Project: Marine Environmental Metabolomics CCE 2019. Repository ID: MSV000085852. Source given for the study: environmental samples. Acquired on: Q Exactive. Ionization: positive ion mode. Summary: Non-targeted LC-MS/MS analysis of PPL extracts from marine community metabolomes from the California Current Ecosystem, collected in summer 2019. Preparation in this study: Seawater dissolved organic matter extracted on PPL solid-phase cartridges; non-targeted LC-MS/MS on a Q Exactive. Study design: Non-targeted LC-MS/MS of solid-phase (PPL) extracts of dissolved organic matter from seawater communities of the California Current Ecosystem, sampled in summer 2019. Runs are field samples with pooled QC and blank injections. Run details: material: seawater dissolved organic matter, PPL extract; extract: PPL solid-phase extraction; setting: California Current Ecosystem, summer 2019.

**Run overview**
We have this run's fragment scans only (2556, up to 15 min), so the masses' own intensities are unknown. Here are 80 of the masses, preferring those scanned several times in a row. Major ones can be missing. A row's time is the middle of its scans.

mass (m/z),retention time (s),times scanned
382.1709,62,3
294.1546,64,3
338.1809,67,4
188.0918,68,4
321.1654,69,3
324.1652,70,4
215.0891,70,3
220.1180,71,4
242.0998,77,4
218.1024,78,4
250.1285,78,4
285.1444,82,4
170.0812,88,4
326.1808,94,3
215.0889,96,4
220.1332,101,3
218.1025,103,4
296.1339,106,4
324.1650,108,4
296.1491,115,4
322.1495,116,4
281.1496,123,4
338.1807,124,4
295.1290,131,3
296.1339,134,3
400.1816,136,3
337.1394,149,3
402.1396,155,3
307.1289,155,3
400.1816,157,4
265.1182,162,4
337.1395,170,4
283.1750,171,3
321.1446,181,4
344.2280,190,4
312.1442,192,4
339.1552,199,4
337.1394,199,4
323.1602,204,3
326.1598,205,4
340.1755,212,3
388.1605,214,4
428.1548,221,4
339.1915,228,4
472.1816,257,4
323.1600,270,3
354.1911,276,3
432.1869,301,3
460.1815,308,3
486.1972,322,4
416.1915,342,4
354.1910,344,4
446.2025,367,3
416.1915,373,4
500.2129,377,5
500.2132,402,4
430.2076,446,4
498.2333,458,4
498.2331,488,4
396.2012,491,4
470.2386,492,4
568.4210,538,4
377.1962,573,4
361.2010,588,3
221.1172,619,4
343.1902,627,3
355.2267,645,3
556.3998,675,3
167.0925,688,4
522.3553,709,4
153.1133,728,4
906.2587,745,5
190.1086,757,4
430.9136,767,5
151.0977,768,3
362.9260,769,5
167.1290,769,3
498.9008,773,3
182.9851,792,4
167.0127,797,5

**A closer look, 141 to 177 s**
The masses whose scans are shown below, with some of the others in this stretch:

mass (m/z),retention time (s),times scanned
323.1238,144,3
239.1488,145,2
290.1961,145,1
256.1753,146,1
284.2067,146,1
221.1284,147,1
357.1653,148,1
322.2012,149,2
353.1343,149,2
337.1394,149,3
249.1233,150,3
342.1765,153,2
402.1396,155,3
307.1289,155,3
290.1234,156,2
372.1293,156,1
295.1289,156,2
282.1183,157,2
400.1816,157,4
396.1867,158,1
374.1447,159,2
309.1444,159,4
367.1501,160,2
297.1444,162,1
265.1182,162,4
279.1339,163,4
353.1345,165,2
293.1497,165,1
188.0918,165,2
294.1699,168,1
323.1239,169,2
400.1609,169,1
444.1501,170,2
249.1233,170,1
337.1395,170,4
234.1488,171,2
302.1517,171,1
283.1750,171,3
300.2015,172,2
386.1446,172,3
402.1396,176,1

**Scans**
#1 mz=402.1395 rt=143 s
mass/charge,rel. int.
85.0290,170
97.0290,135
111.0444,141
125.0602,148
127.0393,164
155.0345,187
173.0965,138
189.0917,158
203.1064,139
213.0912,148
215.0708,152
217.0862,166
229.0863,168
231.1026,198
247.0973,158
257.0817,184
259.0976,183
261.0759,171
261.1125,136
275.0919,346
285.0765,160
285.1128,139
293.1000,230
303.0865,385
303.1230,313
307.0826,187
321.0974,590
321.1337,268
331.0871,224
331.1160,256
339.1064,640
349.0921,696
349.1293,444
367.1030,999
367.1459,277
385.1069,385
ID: Likely formula C17H20O10 ([M+NH4]+, ion C17H24NO10+). Confidence 0.97.
Fragment ions:
85.0290 = C4H5O2+
97.0290 = C5H5O2+
111.0444 = C6H7O2+
125.0602 = C7H9O2+
127.0393 = C6H7O3+
155.0345 = C7H7O4+
173.0965 = C12H13O+
189.0917 = C12H13O2+
203.1064 = C13H15O2+ loss of C4H9NO8
213.0912 = C14H13O2+
215.0708 = C13H11O3+
217.0862 = C13H13O3+ loss of C4H11NO7
229.0863 = C14H13O3+
231.1026 = C14H15O3+ loss of C3H9NO7
247.0973 = C14H15O4+ loss of C3H9NO6
257.0817 = C15H13O4+
259.0976 = C15H15O4+
261.0759 = C14H13O5+
261.1125 = C15H17O4+ loss of C2H7NO6
275.0919 = C15H15O5+
285.0765 = C16H13O5+
303.0865 = C16H15O6+
307.0826 = C15H15O7+
321.0974 = C16H17O7+
349.0921 = C17H17O8+ loss of 2 H2O + NH3
367.1030 = C17H19O9+ loss of H2O + NH3

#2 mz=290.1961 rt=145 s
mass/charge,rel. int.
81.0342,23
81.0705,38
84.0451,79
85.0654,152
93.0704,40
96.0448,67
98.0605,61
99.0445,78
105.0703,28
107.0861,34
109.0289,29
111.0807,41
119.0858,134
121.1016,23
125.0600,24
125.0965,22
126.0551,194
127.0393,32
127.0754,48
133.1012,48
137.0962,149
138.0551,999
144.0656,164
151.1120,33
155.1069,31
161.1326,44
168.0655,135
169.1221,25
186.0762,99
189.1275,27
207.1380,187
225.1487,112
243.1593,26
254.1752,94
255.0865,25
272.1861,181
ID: The ion is C14H28NO5+. Confidence 0.96.
Fragment ions:
84.0451 = C4H6NO+
85.0654 = C5H9O+
93.0704 = C7H9+
96.0448 = C5H6NO+
98.0605 = C5H8NO+ loss of C9H20O4
99.0445 = C5H7O2+ loss of C9H21NO3
111.0807 = C7H11O+ loss of C7H17NO4
119.0858 = C9H11+
126.0551 = C6H8NO2+
127.0754 = C7H11O2+ loss of C7H17NO3
133.1012 = C10H13+
137.0962 = C9H13O+
138.0551 = C7H8NO2+
144.0656 = C6H10NO3+ loss of C8H18O2
161.1326 = C12H17+
207.1380 = C13H19O2+
225.1487 = C13H21O3+
254.1752 = C14H24NO3+ loss of 2 H2O
272.1861 = C14H26NO4+ loss of H2O

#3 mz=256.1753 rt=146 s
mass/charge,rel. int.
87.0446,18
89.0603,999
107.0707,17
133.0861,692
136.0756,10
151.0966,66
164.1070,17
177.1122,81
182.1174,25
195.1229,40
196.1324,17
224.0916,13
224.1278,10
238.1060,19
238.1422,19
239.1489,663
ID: [M+NH4]+ of C10H22O6: pentaethylene glycol, OCCOCCOCCOCCOCCO. Confidence 0.91. Class: Organooxygen compounds.
Chance of each structure for C10H22O6 [M+NH4]+:
pentaethylene glycol, OCCOCCOCCOCCOCCO, p=0.91
not listed, p=0.09
Fragment ions:
89.0603 = C4H9O2+ (*CCOCCO)
133.0861 = C6H13O3+ (*CCOCCOCCO)
151.0966 = C6H15O4+ (*OCCOCCOCCO)
177.1122 = C8H17O4+ (*CCOCCOCCOCCO)
239.1489 = C10H23O6+ loss of NH3

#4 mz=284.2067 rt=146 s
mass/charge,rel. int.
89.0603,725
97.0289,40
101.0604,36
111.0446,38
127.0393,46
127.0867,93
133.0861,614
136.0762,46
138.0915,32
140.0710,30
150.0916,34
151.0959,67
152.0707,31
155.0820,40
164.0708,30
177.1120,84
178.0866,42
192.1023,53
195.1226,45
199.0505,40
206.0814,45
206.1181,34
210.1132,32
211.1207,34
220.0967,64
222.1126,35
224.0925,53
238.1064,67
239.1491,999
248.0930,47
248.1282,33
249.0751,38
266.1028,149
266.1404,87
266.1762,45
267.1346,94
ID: Likely formula C12H26O6 ([M+NH4]+, ion C12H30NO6+). Confidence 0.90. Class: Organooxygen compounds.
Chance of each structure for C12H26O6 [M+NH4]+:
3,6,9,12,15-Pentaoxaheptadecan-1-ol, CCOCCOCCOCCOCCOCCO, p=0.41
not listed, p=0.59
Fragment ions:
89.0603 = C4H9O2+
127.0393 = C6H7O3+
133.0861 = C6H13O3+
151.0959 = C6H15O4+ loss of C6H15NO2
195.1226 = C8H19O5+ loss of C4H11NO
239.1491 = C10H23O6+ loss of C2H7N

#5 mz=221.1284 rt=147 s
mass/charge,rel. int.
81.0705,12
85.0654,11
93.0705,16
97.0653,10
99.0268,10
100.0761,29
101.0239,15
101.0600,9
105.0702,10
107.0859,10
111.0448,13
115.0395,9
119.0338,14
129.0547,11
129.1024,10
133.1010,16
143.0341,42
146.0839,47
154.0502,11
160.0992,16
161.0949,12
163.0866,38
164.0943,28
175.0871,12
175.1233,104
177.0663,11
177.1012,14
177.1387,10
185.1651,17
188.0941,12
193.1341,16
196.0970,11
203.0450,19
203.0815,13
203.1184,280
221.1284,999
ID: The ion is C12H17N2O2+. Confidence 0.99.
Fragment ions:
81.0705 = C6H9+ loss of C6H8N2O2
85.0654 = C5H9O+ loss of C7H8N2O
93.0705 = C7H9+ loss of C5H8N2O2
100.0761 = C5H10NO+ loss of C7H7NO
111.0448 = C6H7O2+ loss of C6H10N2
133.1010 = C10H13+ loss of C2H4N2O2
146.0839 = C9H10N2+•
163.0866 = C9H11N2O+ loss of C3H6O
164.0943 = C9H12N2O+•
175.0871 = C10H11N2O+ loss of C2H6O
175.1233 = C11H15N2+ loss of CH2O2
193.1341 = C11H17N2O+ loss of CO
203.1184 = C12H15N2O+ loss of H2O
221.1284 = precursor

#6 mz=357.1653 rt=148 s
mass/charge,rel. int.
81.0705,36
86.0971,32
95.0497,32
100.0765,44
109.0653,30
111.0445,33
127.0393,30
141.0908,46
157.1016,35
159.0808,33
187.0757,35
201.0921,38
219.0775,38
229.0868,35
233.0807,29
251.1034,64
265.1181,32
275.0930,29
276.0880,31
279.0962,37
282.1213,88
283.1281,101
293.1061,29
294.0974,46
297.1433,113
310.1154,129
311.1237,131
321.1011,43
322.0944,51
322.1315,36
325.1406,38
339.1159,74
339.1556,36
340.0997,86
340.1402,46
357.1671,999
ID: Tentative composition C16H25N2O7+. This ion alone may not settle the call. Confidence 0.59.
Fragment ions:
81.0705 = C6H9+
86.0971 = C5H12N+
95.0497 = C6H7O+
100.0765 = C5H10NO+
109.0653 = C7H9O+
111.0445 = C6H7O2+
127.0393 = C6H7O3+
141.0908 = C8H13O2+
157.1016 = C12H13+
159.0808 = C11H11O+ loss of C5H14N2O6
187.0757 = C12H11O2+
201.0921 = C13H13O2+
229.0868 = C14H13O3+
233.0807 = C13H13O4+
251.1034 = C12H15N2O4+ loss of C4H10O3
265.1181 = C13H17N2O4+ loss of C3H8O3
275.0930 = C15H15O5+
276.0880 = C14H14NO5+
282.1213 = C13H18N2O5+•
294.0974 = C14H16NO6+
311.1237 = C14H19N2O6+ loss of C2H6O
325.1406 = C15H21N2O6+ loss of CH4O
339.1556 = C16H23N2O6+ loss of H2O
340.1402 = C16H22NO7+ loss of NH3
357.1671 = precursor

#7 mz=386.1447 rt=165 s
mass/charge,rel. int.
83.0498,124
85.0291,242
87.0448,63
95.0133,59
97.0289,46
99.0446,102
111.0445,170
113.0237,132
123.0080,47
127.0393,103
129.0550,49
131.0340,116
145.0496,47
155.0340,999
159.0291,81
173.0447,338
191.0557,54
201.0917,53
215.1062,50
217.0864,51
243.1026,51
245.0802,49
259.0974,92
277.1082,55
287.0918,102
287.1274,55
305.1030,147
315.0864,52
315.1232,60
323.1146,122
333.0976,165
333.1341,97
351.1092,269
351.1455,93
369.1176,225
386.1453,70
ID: Likely formula C17H20O9 ([M+NH4]+, ion C17H24NO9+). Confidence 0.97.
Fragment ions:
83.0498 = C5H7O+
85.0291 = C4H5O2+
87.0448 = C4H7O2+
95.0133 = C5H3O2+
97.0289 = C5H5O2+
99.0446 = C5H7O2+
111.0445 = C6H7O2+
113.0237 = C5H5O3+
127.0393 = C6H7O3+
129.0550 = C6H9O3+
131.0340 = C5H7O4+
145.0496 = C6H9O4+
155.0340 = C7H7O4+
159.0291 = C6H7O5+
173.0447 = C7H9O5+
191.0557 = C7H11O6+ loss of C10H13NO3
201.0917 = C13H13O2+ loss of C4H11NO7
217.0864 = C13H13O3+ loss of C4H11NO6
243.1026 = C15H15O3+
259.0974 = C15H15O4+
277.1082 = C15H17O5+ loss of C2H7NO4
287.0918 = C16H15O5+
305.1030 = C16H17O6+
315.0864 = C17H15O6+
333.0976 = C17H17O7+ loss of 2 H2O + NH3
351.1092 = C17H19O8+ loss of H2O + NH3
386.1453 = precursor

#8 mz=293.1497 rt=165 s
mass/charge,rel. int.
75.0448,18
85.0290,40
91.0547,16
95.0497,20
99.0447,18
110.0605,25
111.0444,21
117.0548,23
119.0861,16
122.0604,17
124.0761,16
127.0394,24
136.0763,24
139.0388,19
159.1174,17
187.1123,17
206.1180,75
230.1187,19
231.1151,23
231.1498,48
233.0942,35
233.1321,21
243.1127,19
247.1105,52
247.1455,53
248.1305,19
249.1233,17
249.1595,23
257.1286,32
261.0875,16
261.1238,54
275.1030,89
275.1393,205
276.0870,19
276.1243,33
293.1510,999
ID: The ion is C15H21N2O4+. Confidence 1.00.
Fragment ions:
75.0448 = C3H7O2+
85.0290 = C4H5O2+
91.0547 = C7H7+
95.0497 = C6H7O+ loss of C9H14N2O3
99.0447 = C5H7O2+ loss of C10H14N2O2
110.0605 = C6H8NO+ loss of C9H13NO3
111.0444 = C6H7O2+ loss of C9H14N2O2
117.0548 = C5H9O3+ loss of C10H12N2O
119.0861 = C9H11+ loss of C6H10N2O4
122.0604 = C7H8NO+ loss of C8H13NO3
124.0761 = C7H10NO+ loss of C8H11NO3
127.0394 = C6H7O3+ loss of C9H14N2O
136.0763 = C8H10NO+ loss of C7H11NO3
139.0388 = C7H7O3+ loss of C8H14N2O
159.1174 = C12H15+ loss of C3H6N2O4
187.1123 = C13H15O+ loss of C2H6N2O3
206.1180 = C12H16NO2+ loss of C3H5NO2
230.1187 = C14H16NO2+ loss of CH5NO2
231.1498 = C14H19N2O+ loss of CH2O3
243.1127 = C14H15N2O2+
247.1455 = C14H19N2O2+ loss of CH2O2
249.1233 = C13H17N2O3+ loss of C2H4O
249.1595 = C14H21N2O2+ loss of CO2
257.1286 = C15H17N2O2+ loss of 2 H2O
261.1238 = C14H17N2O3+ loss of CH4O
275.1393 = C15H19N2O3+ loss of H2O
276.1243 = C15H18NO4+ loss of NH3
293.1510 = precursor

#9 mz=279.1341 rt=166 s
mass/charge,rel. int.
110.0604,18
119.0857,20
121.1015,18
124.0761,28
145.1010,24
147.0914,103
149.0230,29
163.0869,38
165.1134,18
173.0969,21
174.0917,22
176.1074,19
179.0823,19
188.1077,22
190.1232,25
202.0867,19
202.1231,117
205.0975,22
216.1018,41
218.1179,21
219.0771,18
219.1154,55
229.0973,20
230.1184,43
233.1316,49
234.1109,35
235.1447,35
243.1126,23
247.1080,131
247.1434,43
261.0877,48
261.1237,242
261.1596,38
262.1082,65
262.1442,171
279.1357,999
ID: The ion is C14H19N2O4+. Confidence 0.95.
Fragment ions:
110.0604 = C6H8NO+ loss of C8H11NO3
119.0857 = C9H11+ loss of C5H8N2O4
121.1015 = C9H13+ loss of C5H6N2O4
124.0761 = C7H10NO+ loss of C7H9NO3
147.0914 = C9H11N2+ loss of C5H8O4
149.0230 = C8H5O3+ loss of C6H14N2O
163.0869 = C9H11N2O+ loss of C5H8O3
173.0969 = C12H13O+ loss of C2H6N2O3
174.0917 = C11H12NO+ loss of C3H7NO3
176.1074 = C11H14NO+ loss of C3H5NO3
179.0823 = C9H11N2O2+ loss of C5H8O2
188.1077 = C12H14NO+ loss of C2H5NO3
190.1232 = C12H16NO+ loss of C2H3NO3
202.0867 = C12H12NO2+ loss of C2H7NO2
202.1231 = C13H16NO+ loss of CH3NO3
205.0975 = C11H13N2O2+ loss of C3H6O2
216.1018 = C13H14NO2+ loss of CH5NO2
218.1179 = C13H16NO2+ loss of CH3NO2
219.0771 = C11H11N2O3+ loss of C3H8O
229.0973 = C13H13N2O2+
235.1447 = C13H19N2O2+ loss of CO2
243.1126 = C14H15N2O2+ loss of 2 H2O
247.1080 = C13H15N2O3+ loss of CH4O
261.1237 = C14H17N2O3+ loss of H2O
262.1082 = C14H16NO4+ loss of NH3
279.1357 = precursor

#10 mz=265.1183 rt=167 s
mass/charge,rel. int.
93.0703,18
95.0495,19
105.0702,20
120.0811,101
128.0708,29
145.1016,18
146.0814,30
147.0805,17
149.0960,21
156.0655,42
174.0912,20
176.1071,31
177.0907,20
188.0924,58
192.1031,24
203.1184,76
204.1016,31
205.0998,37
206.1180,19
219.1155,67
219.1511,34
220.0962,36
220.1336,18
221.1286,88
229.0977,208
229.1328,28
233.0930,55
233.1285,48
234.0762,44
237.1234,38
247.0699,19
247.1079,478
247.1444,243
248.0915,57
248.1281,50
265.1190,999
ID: The ion is C13H17N2O4+. Confidence 0.99.
Fragment ions:
105.0702 = C8H9+ loss of C5H8N2O4
120.0811 = C8H10N+ loss of C5H7NO4
128.0708 = C6H10NO2+ loss of C7H7NO2
146.0814 = C6H12NO3+ loss of C7H5NO
149.0960 = C10H13O+ loss of C3H4N2O3
156.0655 = C7H10NO3+ loss of C6H7NO
174.0912 = C11H12NO+ loss of C2H5NO3
176.1071 = C11H14NO+ loss of C2H3NO3
177.0907 = C11H13O2+ loss of C2H4N2O2
188.0924 = C8H14NO4+ loss of C5H3N
192.1031 = C11H14NO2+ loss of C2H3NO2
203.1184 = C12H15N2O+ loss of CH2O3
204.1016 = C12H14NO2+ loss of CH3NO2
206.1180 = C12H16NO2+ loss of CHNO2
221.1286 = C12H17N2O2+ loss of CO2
229.0977 = C13H13N2O2+ loss of 2 H2O
233.0930 = C12H13N2O3+ loss of CH4O
234.0762 = C12H12NO4+ loss of CH5N
237.1234 = C12H17N2O3+ loss of CO
247.1079 = C13H15N2O3+ loss of H2O
248.0915 = C13H14NO4+ loss of NH3
265.1190 = precursor

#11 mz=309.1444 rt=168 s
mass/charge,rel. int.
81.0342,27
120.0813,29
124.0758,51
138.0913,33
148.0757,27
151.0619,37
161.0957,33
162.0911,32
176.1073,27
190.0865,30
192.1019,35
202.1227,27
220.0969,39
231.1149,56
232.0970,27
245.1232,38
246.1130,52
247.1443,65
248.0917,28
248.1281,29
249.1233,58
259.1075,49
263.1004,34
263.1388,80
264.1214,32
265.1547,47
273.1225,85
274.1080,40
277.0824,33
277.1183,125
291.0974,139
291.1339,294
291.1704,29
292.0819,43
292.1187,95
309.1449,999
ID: The ion is C15H21N2O5+. Confidence 1.00.
Fragment ions:
81.0342 = C5H5O+
120.0813 = C8H10N+ loss of C7H11NO5
124.0758 = C7H10NO+ loss of C8H11NO4
138.0913 = C8H12NO+ loss of C7H9NO4
148.0757 = C9H10NO+ loss of C6H11NO4
161.0957 = C11H13O+ loss of C4H8N2O4
162.0911 = C10H12NO+ loss of C5H9NO4
176.1073 = C11H14NO+ loss of C4H7NO4
190.0865 = C11H12NO2+ loss of C4H9NO3
192.1019 = C11H14NO2+ loss of C4H7NO3
202.1227 = C13H16NO+ loss of C2H5NO4
220.0969 = C12H14NO3+ loss of C3H7NO2
232.0970 = C13H14NO3+ loss of C2H7NO2
246.1130 = C14H16NO3+ loss of CH5NO2
247.1443 = C14H19N2O2+ loss of CH2O3
248.0917 = C13H14NO4+ loss of C2H7NO
248.1281 = C14H18NO3+ loss of CH3NO2
249.1233 = C13H17N2O3+ loss of C2H4O2
263.1388 = C14H19N2O3+ loss of CH2O2
265.1547 = C14H21N2O3+ loss of CO2
274.1080 = C15H16NO4+ loss of H2O + NH3
277.1183 = C14H17N2O4+ loss of CH4O
291.1339 = C15H19N2O4+ loss of H2O
292.1187 = C15H18NO5+ loss of NH3
309.1449 = precursor

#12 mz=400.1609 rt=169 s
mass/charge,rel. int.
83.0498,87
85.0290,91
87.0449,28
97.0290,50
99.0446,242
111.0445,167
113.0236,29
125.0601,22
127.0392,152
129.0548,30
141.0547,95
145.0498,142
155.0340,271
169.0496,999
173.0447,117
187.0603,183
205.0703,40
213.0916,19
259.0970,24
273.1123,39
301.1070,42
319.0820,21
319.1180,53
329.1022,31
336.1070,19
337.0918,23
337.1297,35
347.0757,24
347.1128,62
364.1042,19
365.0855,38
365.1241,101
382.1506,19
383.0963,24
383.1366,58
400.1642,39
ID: Likely formula C18H22O9 ([M+NH4]+, ion C18H26NO9+). Confidence 0.97.
Fragment ions:
83.0498 = C5H7O+
85.0290 = C4H5O2+
97.0290 = C5H5O2+
99.0446 = C5H7O2+
111.0445 = C6H7O2+
127.0392 = C6H7O3+
141.0547 = C7H9O3+
145.0498 = C6H9O4+
155.0340 = C7H7O4+
169.0496 = C8H9O4+
173.0447 = C7H9O5+
187.0603 = C8H11O5+
205.0703 = C8H13O6+ loss of C10H13NO3
301.1070 = C17H17O5+
319.1180 = C17H19O6+
347.1128 = C18H19O7+ loss of 2 H2O + NH3
365.1241 = C18H21O8+ loss of H2O + NH3
400.1642 = precursor

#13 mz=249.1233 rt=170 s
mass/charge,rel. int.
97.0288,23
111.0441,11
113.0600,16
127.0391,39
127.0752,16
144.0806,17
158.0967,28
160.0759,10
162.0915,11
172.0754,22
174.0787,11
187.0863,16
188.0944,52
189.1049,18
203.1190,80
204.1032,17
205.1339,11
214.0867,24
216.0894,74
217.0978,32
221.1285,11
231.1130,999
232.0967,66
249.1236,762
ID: The ion is C13H17N2O3+. Confidence 1.00.
Fragment ions:
203.1190 = C12H15N2O+ loss of CH2O2
231.1130 = C13H15N2O2+ loss of H2O
232.0967 = C13H14NO3+ loss of NH3
249.1236 = precursor

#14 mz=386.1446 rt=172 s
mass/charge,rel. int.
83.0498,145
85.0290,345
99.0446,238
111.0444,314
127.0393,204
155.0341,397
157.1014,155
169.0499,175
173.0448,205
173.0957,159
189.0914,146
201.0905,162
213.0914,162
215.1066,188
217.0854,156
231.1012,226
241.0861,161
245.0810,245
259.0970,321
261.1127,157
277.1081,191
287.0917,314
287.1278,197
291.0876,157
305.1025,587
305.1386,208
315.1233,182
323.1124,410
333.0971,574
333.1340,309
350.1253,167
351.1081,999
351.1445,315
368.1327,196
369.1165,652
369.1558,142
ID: Likely formula C17H20O9 ([M+NH4]+, ion C17H24NO9+). Confidence 0.96.
Fragment ions:
83.0498 = C5H7O+
85.0290 = C4H5O2+
99.0446 = C5H7O2+
111.0444 = C6H7O2+
127.0393 = C6H7O3+
155.0341 = C7H7O4+
157.1014 = C12H13+
169.0499 = C8H9O4+
173.0448 = C7H9O5+
173.0957 = C12H13O+
189.0914 = C12H13O2+ loss of C5H11NO7
213.0914 = C14H13O2+
215.1066 = C14H15O2+ loss of C3H9NO7
241.0861 = C15H13O3+
245.0810 = C14H13O4+
259.0970 = C15H15O4+
261.1127 = C15H17O4+ loss of C2H7NO5
277.1081 = C15H17O5+ loss of C2H7NO4
287.0917 = C16H15O5+
291.0876 = C15H15O6+
305.1025 = C16H17O6+
333.0971 = C17H17O7+ loss of 2 H2O + NH3
350.1253 = C17H20NO7+ loss of 2 H2O
351.1081 = C17H19O8+ loss of H2O + NH3

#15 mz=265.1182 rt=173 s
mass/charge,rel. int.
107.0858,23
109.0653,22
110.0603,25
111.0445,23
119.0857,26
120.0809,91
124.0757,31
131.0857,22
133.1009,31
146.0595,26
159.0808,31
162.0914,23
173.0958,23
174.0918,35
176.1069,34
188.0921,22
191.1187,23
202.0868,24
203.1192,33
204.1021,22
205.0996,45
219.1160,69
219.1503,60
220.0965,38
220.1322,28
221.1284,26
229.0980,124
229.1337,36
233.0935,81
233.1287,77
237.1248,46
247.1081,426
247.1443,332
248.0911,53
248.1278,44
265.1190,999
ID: The ion is C13H17N2O4+. Confidence 0.99.
Fragment ions:
107.0858 = C8H11+ loss of C5H6N2O4
109.0653 = C7H9O+ loss of C6H8N2O3
110.0603 = C6H8NO+ loss of C7H9NO3
111.0445 = C6H7O2+ loss of C7H10N2O2
119.0857 = C9H11+ loss of C4H6N2O4
120.0809 = C8H10N+ loss of C5H7NO4
124.0757 = C7H10NO+ loss of C6H7NO3
131.0857 = C10H11+ loss of C3H6N2O4
133.1009 = C10H13+ loss of C3H4N2O4
146.0595 = C9H8NO+ loss of C4H9NO3
159.0808 = C11H11O+ loss of C2H6N2O3
162.0914 = C10H12NO+ loss of C3H5NO3
173.0958 = C12H13O+ loss of CH4N2O3
174.0918 = C11H12NO+ loss of C2H5NO3
176.1069 = C11H14NO+ loss of C2H3NO3
188.0921 = C8H14NO4+ loss of C5H3N
191.1187 = C11H15N2O+ loss of C2H2O3
202.0868 = C12H12NO2+ loss of CH5NO2
203.1192 = C12H15N2O+ loss of CH2O3
204.1021 = C12H14NO2+ loss of CH3NO2
220.0965 = C12H14NO3+ loss of CH3NO
221.1284 = C12H17N2O2+ loss of CO2
229.0980 = C13H13N2O2+ loss of 2 H2O
233.0935 = C12H13N2O3+ loss of CH4O
237.1248 = C12H17N2O3+ loss of CO
247.1081 = C13H15N2O3+ loss of H2O
265.1190 = precursor

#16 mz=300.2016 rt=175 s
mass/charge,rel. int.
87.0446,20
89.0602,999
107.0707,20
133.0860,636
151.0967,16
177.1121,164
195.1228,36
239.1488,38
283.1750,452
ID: [M+NH4]+ of C12H26O7: Hexaethylene glycol, OCCOCCOCCOCCOCCOCCO. Confidence 0.95. Class: Organooxygen compounds.
Chance of each structure for C12H26O7 [M+NH4]+:
Hexaethylene glycol, OCCOCCOCCOCCOCCOCCO, p=0.95
not listed, p=0.05
Fragment ions:
89.0602 = C4H9O2+ (*CCOCCO)
133.0860 = C6H13O3+ (*CCOCCOCCO)
283.1750 = C12H27O7+ loss of NH3

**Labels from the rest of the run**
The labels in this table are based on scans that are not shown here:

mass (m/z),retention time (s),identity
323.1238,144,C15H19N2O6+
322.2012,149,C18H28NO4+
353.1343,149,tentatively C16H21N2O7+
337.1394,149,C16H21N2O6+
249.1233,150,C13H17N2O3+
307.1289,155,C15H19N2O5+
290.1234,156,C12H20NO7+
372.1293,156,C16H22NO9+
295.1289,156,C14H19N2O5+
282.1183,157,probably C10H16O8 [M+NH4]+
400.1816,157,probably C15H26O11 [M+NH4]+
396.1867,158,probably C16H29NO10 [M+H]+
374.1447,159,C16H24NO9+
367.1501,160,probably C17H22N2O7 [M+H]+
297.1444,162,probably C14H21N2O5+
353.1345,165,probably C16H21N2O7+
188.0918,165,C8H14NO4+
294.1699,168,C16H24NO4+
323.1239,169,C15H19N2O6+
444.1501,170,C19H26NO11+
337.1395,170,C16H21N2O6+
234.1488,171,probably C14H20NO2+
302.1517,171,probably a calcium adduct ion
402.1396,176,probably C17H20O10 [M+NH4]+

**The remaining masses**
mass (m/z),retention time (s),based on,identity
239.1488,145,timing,"probably [M+H]+ of the molecule that gives 256.1753 (pentaethylene glycol), usually a lab contaminant"
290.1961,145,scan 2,C14H28NO5+
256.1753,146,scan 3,"pentaethylene glycol, C10H22O6 [M+NH4]+, usually a lab contaminant"
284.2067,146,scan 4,probably C12H26O6 [M+NH4]+
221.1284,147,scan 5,C12H17N2O2+
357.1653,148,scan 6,tentatively C16H25N2O7+
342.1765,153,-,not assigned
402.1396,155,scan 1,probably C17H20O10 [M+NH4]+
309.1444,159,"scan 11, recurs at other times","C15H21N2O5+ (perhaps background, or a peak's tail)"
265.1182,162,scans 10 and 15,C13H17N2O4+
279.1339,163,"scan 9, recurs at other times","C14H19N2O4+ (perhaps background, or a peak's tail)"
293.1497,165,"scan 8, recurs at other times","C15H21N2O4+ (perhaps background, or a peak's tail)"
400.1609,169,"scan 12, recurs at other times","probably C18H22O9 [M+NH4]+ (perhaps background, or a peak's tail)"
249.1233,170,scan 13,C13H17N2O3+
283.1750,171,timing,"probably [M+H]+ of the molecule that gives 300.2015 (Hexaethylene glycol), usually a lab contaminant"
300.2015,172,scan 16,"Hexaethylene glycol, C12H26O7 [M+NH4]+, usually a lab contaminant"
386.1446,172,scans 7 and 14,probably C17H20O9 [M+NH4]+

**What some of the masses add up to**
- At 146 s, 2 masses probably come from one molecule, pentaethylene glycol (C10H22O6), usually a lab contaminant: 256.1753 [M+NH4]+ and 239.1488 [M+H]+.
- At 172 s, 2 masses probably come from one molecule, Hexaethylene glycol (C12H26O7), usually a lab contaminant: 300.2015 [M+NH4]+ and 283.1750 [M+H]+.